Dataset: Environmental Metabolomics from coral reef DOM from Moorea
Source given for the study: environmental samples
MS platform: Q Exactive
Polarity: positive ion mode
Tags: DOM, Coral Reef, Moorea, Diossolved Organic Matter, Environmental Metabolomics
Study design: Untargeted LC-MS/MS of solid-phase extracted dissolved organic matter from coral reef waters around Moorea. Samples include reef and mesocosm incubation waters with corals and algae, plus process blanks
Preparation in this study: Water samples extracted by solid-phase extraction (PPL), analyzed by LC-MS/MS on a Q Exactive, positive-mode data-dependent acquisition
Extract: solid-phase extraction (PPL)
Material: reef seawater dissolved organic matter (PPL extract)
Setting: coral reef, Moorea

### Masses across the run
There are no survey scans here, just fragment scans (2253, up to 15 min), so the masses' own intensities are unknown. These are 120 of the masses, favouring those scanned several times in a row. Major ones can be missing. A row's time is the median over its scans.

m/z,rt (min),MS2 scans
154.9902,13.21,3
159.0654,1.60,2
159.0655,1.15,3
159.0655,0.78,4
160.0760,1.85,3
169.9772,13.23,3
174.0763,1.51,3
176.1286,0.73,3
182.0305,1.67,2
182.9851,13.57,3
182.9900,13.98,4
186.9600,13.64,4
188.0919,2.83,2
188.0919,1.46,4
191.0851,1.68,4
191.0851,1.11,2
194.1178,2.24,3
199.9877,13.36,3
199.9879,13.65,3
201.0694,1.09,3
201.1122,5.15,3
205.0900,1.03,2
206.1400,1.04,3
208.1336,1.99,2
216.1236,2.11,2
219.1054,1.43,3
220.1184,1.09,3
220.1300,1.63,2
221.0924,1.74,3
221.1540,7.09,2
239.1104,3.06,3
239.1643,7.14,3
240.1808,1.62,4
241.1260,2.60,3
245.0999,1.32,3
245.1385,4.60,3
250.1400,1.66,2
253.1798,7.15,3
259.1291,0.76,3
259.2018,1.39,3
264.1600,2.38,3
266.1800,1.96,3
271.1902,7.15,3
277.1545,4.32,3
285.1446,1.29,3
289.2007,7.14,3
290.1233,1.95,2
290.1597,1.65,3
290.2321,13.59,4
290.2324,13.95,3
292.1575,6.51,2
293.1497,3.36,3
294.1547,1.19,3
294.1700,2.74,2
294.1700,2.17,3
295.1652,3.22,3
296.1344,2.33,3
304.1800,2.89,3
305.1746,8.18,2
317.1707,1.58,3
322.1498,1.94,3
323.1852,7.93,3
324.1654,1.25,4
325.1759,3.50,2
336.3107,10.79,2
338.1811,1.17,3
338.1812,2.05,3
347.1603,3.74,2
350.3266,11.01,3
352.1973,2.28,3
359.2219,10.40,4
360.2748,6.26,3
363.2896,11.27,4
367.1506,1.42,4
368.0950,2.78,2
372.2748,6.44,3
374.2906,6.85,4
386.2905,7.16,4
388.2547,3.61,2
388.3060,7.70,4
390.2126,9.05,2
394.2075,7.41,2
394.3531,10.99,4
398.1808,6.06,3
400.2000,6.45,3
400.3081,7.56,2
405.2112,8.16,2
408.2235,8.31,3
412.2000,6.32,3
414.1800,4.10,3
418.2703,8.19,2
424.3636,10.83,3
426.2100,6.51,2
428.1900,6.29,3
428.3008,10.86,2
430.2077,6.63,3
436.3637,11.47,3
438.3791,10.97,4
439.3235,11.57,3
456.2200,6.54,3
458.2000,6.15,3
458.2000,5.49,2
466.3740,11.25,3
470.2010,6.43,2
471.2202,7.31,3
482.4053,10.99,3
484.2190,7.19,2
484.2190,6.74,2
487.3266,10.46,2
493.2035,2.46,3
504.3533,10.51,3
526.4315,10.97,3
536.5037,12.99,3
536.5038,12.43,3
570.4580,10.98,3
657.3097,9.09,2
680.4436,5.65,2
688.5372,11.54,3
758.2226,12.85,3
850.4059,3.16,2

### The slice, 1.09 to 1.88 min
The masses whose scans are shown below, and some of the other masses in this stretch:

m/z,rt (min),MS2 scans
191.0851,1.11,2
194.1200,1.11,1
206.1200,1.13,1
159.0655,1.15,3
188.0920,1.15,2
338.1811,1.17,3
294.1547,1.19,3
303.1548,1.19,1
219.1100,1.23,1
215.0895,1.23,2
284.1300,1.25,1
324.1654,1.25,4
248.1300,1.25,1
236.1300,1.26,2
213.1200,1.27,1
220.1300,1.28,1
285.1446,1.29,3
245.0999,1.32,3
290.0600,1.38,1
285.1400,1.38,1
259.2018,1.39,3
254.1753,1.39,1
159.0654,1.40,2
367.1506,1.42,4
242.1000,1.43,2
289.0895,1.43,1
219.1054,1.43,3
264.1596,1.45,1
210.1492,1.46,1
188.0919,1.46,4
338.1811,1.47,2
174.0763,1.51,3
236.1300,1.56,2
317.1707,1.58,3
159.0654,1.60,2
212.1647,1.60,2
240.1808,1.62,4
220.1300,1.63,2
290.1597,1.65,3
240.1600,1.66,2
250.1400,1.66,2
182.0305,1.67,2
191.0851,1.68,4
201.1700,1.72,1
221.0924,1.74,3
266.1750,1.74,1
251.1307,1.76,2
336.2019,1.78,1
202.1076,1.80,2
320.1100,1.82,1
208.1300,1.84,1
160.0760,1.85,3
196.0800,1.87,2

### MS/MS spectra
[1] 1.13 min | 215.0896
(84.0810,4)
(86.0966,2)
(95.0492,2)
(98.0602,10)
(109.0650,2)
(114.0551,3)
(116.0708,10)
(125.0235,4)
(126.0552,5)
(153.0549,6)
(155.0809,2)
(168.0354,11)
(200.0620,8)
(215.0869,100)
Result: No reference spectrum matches. No formula scored well. Small ions: 98.0602 C5H8NO+, 95.0492 C6H7O+, 84.0810 C5H10N+. Possible markers: 84.0810 (lysine or pipecolate immonium).

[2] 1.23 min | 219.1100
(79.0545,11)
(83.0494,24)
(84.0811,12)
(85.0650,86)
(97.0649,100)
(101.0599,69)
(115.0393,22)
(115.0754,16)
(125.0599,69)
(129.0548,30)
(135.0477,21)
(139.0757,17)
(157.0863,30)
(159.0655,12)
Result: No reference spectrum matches. No formula scored well. Small ions: 159.0655 C7H11O4+, 157.0863 C8H13O3+, 139.0757 C8H11O2+, 125.0599 C7H9O2+, 115.0754 C6H11O2+, 101.0599 C5H9O2+, 97.0649 C6H9O+, 85.0650 C5H9O+, 84.0811 C5H10N+, 83.0494 C5H7O+, 79.0545 C6H7+.

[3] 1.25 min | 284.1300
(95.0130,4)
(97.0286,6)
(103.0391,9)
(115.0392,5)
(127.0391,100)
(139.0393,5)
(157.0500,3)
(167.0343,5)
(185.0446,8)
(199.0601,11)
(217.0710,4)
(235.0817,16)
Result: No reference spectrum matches. No formula scored well. Small ions: 139.0393 C7H7O3+, 127.0391 C6H7O3+, 115.0392 C5H7O3+, 103.0391 C4H7O3+, 97.0286 C5H5O2+.

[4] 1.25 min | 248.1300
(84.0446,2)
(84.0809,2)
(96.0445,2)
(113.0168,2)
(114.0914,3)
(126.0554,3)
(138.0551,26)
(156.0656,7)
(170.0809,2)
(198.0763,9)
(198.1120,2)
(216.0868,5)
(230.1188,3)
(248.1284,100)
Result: Ion C14H18NO3+, likely [M+H]+ of C14H17NO3; structure open.
Assigned peaks:
m/z 248.1284 precursor
m/z 198.1120 C10H16NO3+ (loss of C4H2)
m/z 170.0809 C8H12NO3+ (loss of C6H6)
m/z 156.0656 C7H10NO3+ (loss of C7H8)
m/z 138.0551 C7H8NO2+
m/z 126.0554 C6H8NO2+
m/z 114.0914 C6H12NO+
m/z 96.0445 C5H6NO+
m/z 84.0809 C5H10N+
m/z 84.0446 C4H6NO+

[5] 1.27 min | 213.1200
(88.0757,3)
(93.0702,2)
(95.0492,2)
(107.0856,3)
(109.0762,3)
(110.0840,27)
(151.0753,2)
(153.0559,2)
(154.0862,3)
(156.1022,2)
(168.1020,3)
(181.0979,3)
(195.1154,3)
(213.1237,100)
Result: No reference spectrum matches. No formula scored well. Small ions: 88.0757 C4H10NO+.

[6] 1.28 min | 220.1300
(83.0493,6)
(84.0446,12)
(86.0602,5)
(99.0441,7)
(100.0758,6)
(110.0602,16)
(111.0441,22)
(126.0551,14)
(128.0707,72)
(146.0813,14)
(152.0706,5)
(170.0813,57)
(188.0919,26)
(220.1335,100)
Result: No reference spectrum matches. Tentative formulas, best first: C8H18N3O4+ 0.62. Top candidate: [M+H]+ of C8H17N3O4. Under C8H18N3O4+: fragments: 146.0813 C6H12NO3+, 128.0707 C6H10NO2+, 126.0551 C6H8NO2+, 111.0441 C6H7O2+, 110.0602 C6H8NO+, 100.0758 C5H10NO+, 99.0441 C5H7O2+, 86.0602 C4H8NO+, 84.0446 C4H6NO+, 83.0493 C5H7O+.

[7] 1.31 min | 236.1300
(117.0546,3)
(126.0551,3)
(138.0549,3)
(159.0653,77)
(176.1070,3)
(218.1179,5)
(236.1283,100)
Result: Ion formula probably C13H18NO3+.

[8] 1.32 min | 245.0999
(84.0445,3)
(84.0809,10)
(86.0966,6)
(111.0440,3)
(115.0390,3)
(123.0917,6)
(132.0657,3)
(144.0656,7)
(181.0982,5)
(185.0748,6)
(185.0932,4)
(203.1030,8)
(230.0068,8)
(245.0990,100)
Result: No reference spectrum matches. No formula scored well. Small ions: 123.0917 C7H11N2+, 86.0966 C5H12N+, 84.0809 C5H10N+, 84.0445 C4H6NO+. Possible markers: 86.0966 (leucine or isoleucine immonium), 84.0809 (lysine or pipecolate immonium), 84.0445 (glutamate or glutamine fragment).

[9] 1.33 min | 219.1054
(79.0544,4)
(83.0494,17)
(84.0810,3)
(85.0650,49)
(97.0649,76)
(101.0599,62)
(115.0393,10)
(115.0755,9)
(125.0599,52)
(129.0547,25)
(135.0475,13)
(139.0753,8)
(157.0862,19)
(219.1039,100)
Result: Ion formula probably C10H19O3S+. This scan alone may not settle the call.
Assigned peaks:
m/z 219.1039 precursor
m/z 157.0862 C8H13O3+ (loss of C2H6S)
m/z 139.0753 C8H11O2+
m/z 135.0475 C5H11O2S+ (loss of C5H8O)
m/z 129.0547 C6H9O3+ (loss of C4H10S)
m/z 125.0599 C7H9O2+
m/z 115.0755 C6H11O2+
m/z 115.0393 C5H7O3+
m/z 101.0599 C5H9O2+
m/z 97.0649 C6H9O+
m/z 85.0650 C5H9O+
m/z 83.0494 C5H7O+
m/z 79.0544 C6H7+

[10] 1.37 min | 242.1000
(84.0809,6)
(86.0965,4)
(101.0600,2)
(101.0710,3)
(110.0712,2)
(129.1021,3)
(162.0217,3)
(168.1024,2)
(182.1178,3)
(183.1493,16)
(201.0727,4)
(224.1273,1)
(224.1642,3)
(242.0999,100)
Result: Ion formula probably C9H17NNaO5+. This scan alone may not settle the call.

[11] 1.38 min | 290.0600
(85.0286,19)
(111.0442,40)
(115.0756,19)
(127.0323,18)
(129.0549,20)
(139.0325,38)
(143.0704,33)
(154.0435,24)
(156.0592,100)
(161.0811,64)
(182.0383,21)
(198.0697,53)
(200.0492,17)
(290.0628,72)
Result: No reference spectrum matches. No formula scored well. Small ions: 111.0442 C6H7O2+, 85.0286 C4H5O2+.

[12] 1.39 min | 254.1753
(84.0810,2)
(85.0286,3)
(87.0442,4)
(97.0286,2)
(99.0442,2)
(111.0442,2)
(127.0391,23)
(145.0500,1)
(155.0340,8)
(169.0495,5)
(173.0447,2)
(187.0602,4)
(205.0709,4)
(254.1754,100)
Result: Ion formula probably C14H24NO3+.
Assigned peaks:
m/z 254.1754 precursor
m/z 127.0391 C6H7O3+
m/z 111.0442 C6H7O2+
m/z 99.0442 C5H7O2+
m/z 97.0286 C5H5O2+
m/z 87.0442 C4H7O2+
m/z 85.0286 C4H5O2+
m/z 84.0810 C5H10N+

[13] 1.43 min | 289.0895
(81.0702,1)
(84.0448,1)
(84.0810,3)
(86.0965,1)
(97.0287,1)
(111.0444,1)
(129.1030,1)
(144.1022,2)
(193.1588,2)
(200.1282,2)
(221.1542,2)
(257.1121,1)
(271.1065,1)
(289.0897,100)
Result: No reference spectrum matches. No formula scored well. Small ions: 111.0444 C6H7O2+, 97.0287 C5H5O2+, 86.0965 C5H12N+, 84.0810 C5H10N+, 84.0448 C4H6NO+, 81.0702 C6H9+. Possible markers: 86.0965 (leucine or isoleucine immonium), 84.0810 (lysine or pipecolate immonium), 84.0448 (glutamate or glutamine fragment).

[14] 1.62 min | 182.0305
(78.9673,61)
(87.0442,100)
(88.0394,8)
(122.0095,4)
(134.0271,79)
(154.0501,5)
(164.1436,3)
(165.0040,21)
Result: Ion C5H12NO2S2+, likely [M+H]+ of C5H11NO2S2; structure open. Likely class: Carboxylic acids and derivatives.
Assigned peaks:
m/z 165.0040 C5H9O2S2+ (loss of NH3)
m/z 134.0271 C4H8NO2S+ (loss of CH4S)
m/z 88.0394 C3H6NO2+ (loss of C2H6S2)
m/z 87.0442 C4H7O2+ (loss of CH5NS2)
m/z 78.9673 CH3S2+

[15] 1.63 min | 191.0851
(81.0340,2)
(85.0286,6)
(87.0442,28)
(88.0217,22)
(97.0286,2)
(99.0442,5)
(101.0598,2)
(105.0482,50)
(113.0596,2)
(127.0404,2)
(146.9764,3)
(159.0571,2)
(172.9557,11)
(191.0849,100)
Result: Ion C7H15N2O2S+, likely [M+H]+ of C7H14N2O2S; structure open.
Assigned peaks:
m/z 191.0849 precursor
m/z 113.0596 C6H9O2+ (loss of CH6N2S)
m/z 105.0482 C3H9N2S+ (loss of C4H6O2)
m/z 101.0598 C5H9O2+ (loss of C2H6N2S)
m/z 99.0442 C5H7O2+ (loss of C2H8N2S)
m/z 88.0217 C3H6NS+
m/z 87.0442 C4H7O2+
m/z 85.0286 C4H5O2+
m/z 81.0340 C5H5O+

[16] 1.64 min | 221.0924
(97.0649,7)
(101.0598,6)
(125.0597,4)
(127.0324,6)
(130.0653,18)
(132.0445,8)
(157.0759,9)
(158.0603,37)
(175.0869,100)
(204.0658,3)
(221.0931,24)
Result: [M+H]+ of C11H12N2O3; best candidate, uncertain: Oxindolylalanine, NC(CC1C(=O)Nc2ccccc21)C(=O)O.
Assigned peaks:
m/z 221.0931 precursor
m/z 175.0869 C10H11N2O+ (loss of CH2O2)
m/z 158.0603 C10H8NO+ (loss of CH5NO2)
m/z 157.0759 C10H9N2+ (loss of CH2O2 + H2O)
m/z 132.0445 C8H6NO+ (loss of C3H7NO2)
m/z 130.0653 C9H8N+ (loss of C2H5NO3)
m/z 125.0597 C7H9O2+ (loss of C4H4N2O)
m/z 101.0598 C5H9O2+
m/z 97.0649 C6H9O+
Structure candidates for C11H12N2O3 [M+H]+, most likely first:
0.63 Oxindolylalanine, NC(CC1C(=O)Nc2ccccc21)C(=O)O
0.04 O=C(O)C1CC2c3ccccc3NOC2N1
0.04 2-(3-amino-2-oxo-3,4-dihydro-1H-quinolin-4-yl)acetic acid, NC1C(=O)Nc2ccccc2C1CC(=O)O
0.03 O=C(O)C1CC2(O)c3ccccc3NC2N1
0.26 something else

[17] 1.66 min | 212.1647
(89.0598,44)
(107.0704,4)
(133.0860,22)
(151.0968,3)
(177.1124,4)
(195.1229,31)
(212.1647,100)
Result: Ion formula probably C12H22NO2+.

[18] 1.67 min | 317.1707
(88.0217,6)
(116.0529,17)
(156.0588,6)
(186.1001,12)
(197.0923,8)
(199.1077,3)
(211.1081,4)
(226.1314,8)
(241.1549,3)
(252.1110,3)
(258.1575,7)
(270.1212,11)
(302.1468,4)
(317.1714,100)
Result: Ion C14H25N2O6+, likely [M+H]+ of C14H24N2O6; structure open. Likely class: Carboxylic acids and derivatives.
Assigned peaks:
m/z 317.1714 precursor
m/z 302.1468 C13H22N2O6+•
m/z 270.1212 C12H18N2O5+•
m/z 252.1110 C12H16N2O4+•
m/z 241.1549 C12H21N2O3+ (loss of C2H4O3)
m/z 226.1314 C11H18N2O3+•
m/z 211.1081 C10H15N2O3+
m/z 199.1077 C9H15N2O3+
m/z 197.0923 C9H13N2O3+

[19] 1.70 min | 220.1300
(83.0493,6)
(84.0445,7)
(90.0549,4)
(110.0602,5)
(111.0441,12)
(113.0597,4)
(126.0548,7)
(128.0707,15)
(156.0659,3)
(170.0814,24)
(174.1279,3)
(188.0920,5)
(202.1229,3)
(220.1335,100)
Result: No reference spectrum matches. Tentative formulas, best first: C8H18N3O4+ 0.63. Top candidate: [M+H]+ of C8H17N3O4. Under C8H18N3O4+: fragment formulas: 156.0659 C7H10NO3+, 128.0707 C6H10NO2+, 126.0548 C6H8NO2+, 113.0597 C6H9O2+, 111.0441 C6H7O2+, 110.0602 C6H8NO+, 90.0549 C3H8NO2+, 84.0445 C4H6NO+, 83.0493 C5H7O+.

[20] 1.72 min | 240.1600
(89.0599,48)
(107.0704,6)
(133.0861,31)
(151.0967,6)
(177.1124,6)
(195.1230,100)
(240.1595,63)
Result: Ion formula probably C13H22NO3+. This scan alone may not settle the call.

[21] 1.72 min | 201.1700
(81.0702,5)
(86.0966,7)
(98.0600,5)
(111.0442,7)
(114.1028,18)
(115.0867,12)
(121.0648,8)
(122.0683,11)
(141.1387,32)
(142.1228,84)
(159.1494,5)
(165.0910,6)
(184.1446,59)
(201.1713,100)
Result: Ion C9H21N4O+, likely [M+H]+ of C9H20N4O; structure open.
Assigned peaks:
m/z 201.1713 precursor
m/z 184.1446 C9H18N3O+ (loss of NH3)
m/z 159.1494 C8H19N2O+ (loss of CH2N2)
m/z 142.1228 C8H16NO+ (loss of CH5N3)
m/z 141.1387 C8H17N2+ (loss of CH4N2O)
m/z 115.0867 C5H11N2O+ (loss of C4H10N2)
m/z 114.1028 C5H12N3+ (loss of C4H9NO)
m/z 98.0600 C5H8NO+
m/z 86.0966 C5H12N+
m/z 81.0702 C6H9+
Structure candidates for C9H20N4O [M+H]+, most likely first:
0.20 N-[4-(diaminomethylideneamino)butyl]butanamide, CCCC(=O)NCCCCNC(=N)N
0.80 something else

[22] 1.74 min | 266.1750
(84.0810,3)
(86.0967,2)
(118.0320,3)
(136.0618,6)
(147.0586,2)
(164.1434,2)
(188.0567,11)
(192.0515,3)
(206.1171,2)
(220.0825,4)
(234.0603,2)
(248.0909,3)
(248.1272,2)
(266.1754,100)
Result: Ion formula probably C15H24NO3+. This scan alone may not settle the call.

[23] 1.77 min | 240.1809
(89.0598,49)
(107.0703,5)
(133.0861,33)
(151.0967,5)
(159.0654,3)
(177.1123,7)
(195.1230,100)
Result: Likely 3,6,9,12-Tetraoxatetradecan-1-ol, CCOCCOCCOCCOCCO (C10H22O5, [M+NH4]+).
Assigned peaks:
m/z 195.1230 C8H19O5+ (loss of C2H7N)
m/z 177.1123 C8H17O4+
m/z 151.0967 C6H15O4+ (piece *OCCOCCOCCO)
m/z 107.0703 C4H11O3+ (piece *OCCOCCO)
m/z 89.0598 C4H9O2+
Structure candidates for C10H22O5 [M+NH4]+, most likely first:
0.72 3,6,9,12-Tetraoxatetradecan-1-ol, CCOCCOCCOCCOCCO
0.28 something else

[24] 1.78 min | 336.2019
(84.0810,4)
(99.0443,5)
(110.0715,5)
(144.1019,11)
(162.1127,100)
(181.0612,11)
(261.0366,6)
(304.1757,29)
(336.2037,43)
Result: Ion C15H30NO7+, likely [M+H]+ of C15H29NO7; structure open.
Assigned peaks:
m/z 336.2037 precursor
m/z 304.1757 C14H26NO6+ (loss of CH4O)
m/z 162.1127 C7H16NO3+
m/z 144.1019 C7H14NO2+
m/z 99.0443 C5H7O2+
m/z 84.0810 C5H10N+

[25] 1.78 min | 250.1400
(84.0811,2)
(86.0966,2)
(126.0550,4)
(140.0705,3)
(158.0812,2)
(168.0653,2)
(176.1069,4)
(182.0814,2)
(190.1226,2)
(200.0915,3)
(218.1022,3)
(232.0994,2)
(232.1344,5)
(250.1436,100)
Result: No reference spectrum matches. No formula scored well. Small ions: 158.0812 C7H12NO3+, 140.0705 C7H10NO2+, 126.0550 C6H8NO2+, 86.0966 C5H12N+, 84.0811 C5H10N+. Possible markers: 86.0966 (leucine or isoleucine immonium), 84.0811 (lysine or pipecolate immonium).

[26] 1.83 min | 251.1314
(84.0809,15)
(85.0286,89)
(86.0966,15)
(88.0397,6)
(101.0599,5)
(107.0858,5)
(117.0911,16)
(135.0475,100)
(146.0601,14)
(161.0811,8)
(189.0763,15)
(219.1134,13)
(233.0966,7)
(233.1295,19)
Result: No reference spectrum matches. No formula scored well. Small ions: 161.0811 C7H13O4+, 117.0911 C6H13O2+, 107.0858 C8H11+, 86.0966 C5H12N+, 84.0809 C5H10N+.

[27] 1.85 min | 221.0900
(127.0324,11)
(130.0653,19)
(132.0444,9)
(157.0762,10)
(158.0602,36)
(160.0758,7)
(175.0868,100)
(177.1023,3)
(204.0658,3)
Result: Ion C11H13N2O3+, likely [M+H]+ of C11H12N2O3; structure open. Likely class: Carboxylic acids and derivatives.
Assigned peaks:
m/z 175.0868 C10H11N2O+ (loss of CH2O2)
m/z 160.0758 C10H10NO+ (loss of CH3NO2)
m/z 158.0602 C10H8NO+ (loss of CH5NO2)
m/z 157.0762 C10H9N2+ (loss of CH2O2 + H2O)
m/z 132.0444 C8H6NO+ (loss of C3H7NO2)
m/z 130.0653 C9H8N+ (loss of C2H5NO3)
Structure candidates, most likely first:
0.10 Oxindolylalanine, NC(CC1C(=O)Nc2ccccc21)C(=O)O as [M+H]+
0.06 2-hydroxy-tryptophan, NC(Cc1c(O)[nH]c2ccccc12)C(=O)O as [M+H]+
0.03 NC(Cc1cccc(CC(=O)NO)c1)C(=O)O as [M+H-H2O]+
0.81 something else

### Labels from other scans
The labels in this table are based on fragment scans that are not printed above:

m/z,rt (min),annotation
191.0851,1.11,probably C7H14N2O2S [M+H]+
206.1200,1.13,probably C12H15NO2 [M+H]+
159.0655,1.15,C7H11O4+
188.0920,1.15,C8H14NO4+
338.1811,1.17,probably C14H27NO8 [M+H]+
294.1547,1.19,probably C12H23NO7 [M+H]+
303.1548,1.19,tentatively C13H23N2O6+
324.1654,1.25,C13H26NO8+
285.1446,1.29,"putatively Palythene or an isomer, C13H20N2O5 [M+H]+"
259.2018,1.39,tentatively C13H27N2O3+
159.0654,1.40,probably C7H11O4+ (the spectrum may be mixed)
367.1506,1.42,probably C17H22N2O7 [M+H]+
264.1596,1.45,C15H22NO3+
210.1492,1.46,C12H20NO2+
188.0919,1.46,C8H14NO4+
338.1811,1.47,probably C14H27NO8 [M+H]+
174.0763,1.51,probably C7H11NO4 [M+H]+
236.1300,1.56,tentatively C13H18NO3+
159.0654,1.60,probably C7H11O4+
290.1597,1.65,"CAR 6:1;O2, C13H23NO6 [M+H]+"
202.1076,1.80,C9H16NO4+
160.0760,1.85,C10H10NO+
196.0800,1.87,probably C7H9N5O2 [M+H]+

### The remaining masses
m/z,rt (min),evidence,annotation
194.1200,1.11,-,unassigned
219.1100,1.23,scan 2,unassigned
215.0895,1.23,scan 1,unassigned
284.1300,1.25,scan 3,unassigned
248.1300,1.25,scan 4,probably C14H17NO3 [M+H]+
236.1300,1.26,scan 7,tentatively C13H18NO3+
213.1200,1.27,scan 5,unassigned
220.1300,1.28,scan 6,unassigned
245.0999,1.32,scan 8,unassigned
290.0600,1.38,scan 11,unassigned
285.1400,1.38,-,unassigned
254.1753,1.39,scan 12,tentatively C14H24NO3+
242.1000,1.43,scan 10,tentatively C9H17NNaO5+
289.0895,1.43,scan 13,unassigned
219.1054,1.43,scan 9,tentatively C10H19O3S+
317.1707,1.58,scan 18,probably C14H24N2O6 [M+H]+
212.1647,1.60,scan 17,tentatively C12H22NO2+
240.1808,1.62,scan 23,"likely 3,6,9,12-Tetraoxatetradecan-1-ol, C10H22O5 [M+NH4]+, usually a lab contaminant"
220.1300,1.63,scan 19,unassigned
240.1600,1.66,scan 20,tentatively C13H22NO3+
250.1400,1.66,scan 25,unassigned
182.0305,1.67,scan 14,probably C5H11NO2S2 [M+H]+
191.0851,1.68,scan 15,probably C7H14N2O2S [M+H]+
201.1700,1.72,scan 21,probably C9H20N4O [M+H]+
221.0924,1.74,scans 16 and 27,"tentatively Oxindolylalanine, C11H12N2O3 [M+H]+"
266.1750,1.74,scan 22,tentatively C15H24NO3+
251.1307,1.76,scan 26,unassigned
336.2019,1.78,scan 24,probably C15H29NO7 [M+H]+
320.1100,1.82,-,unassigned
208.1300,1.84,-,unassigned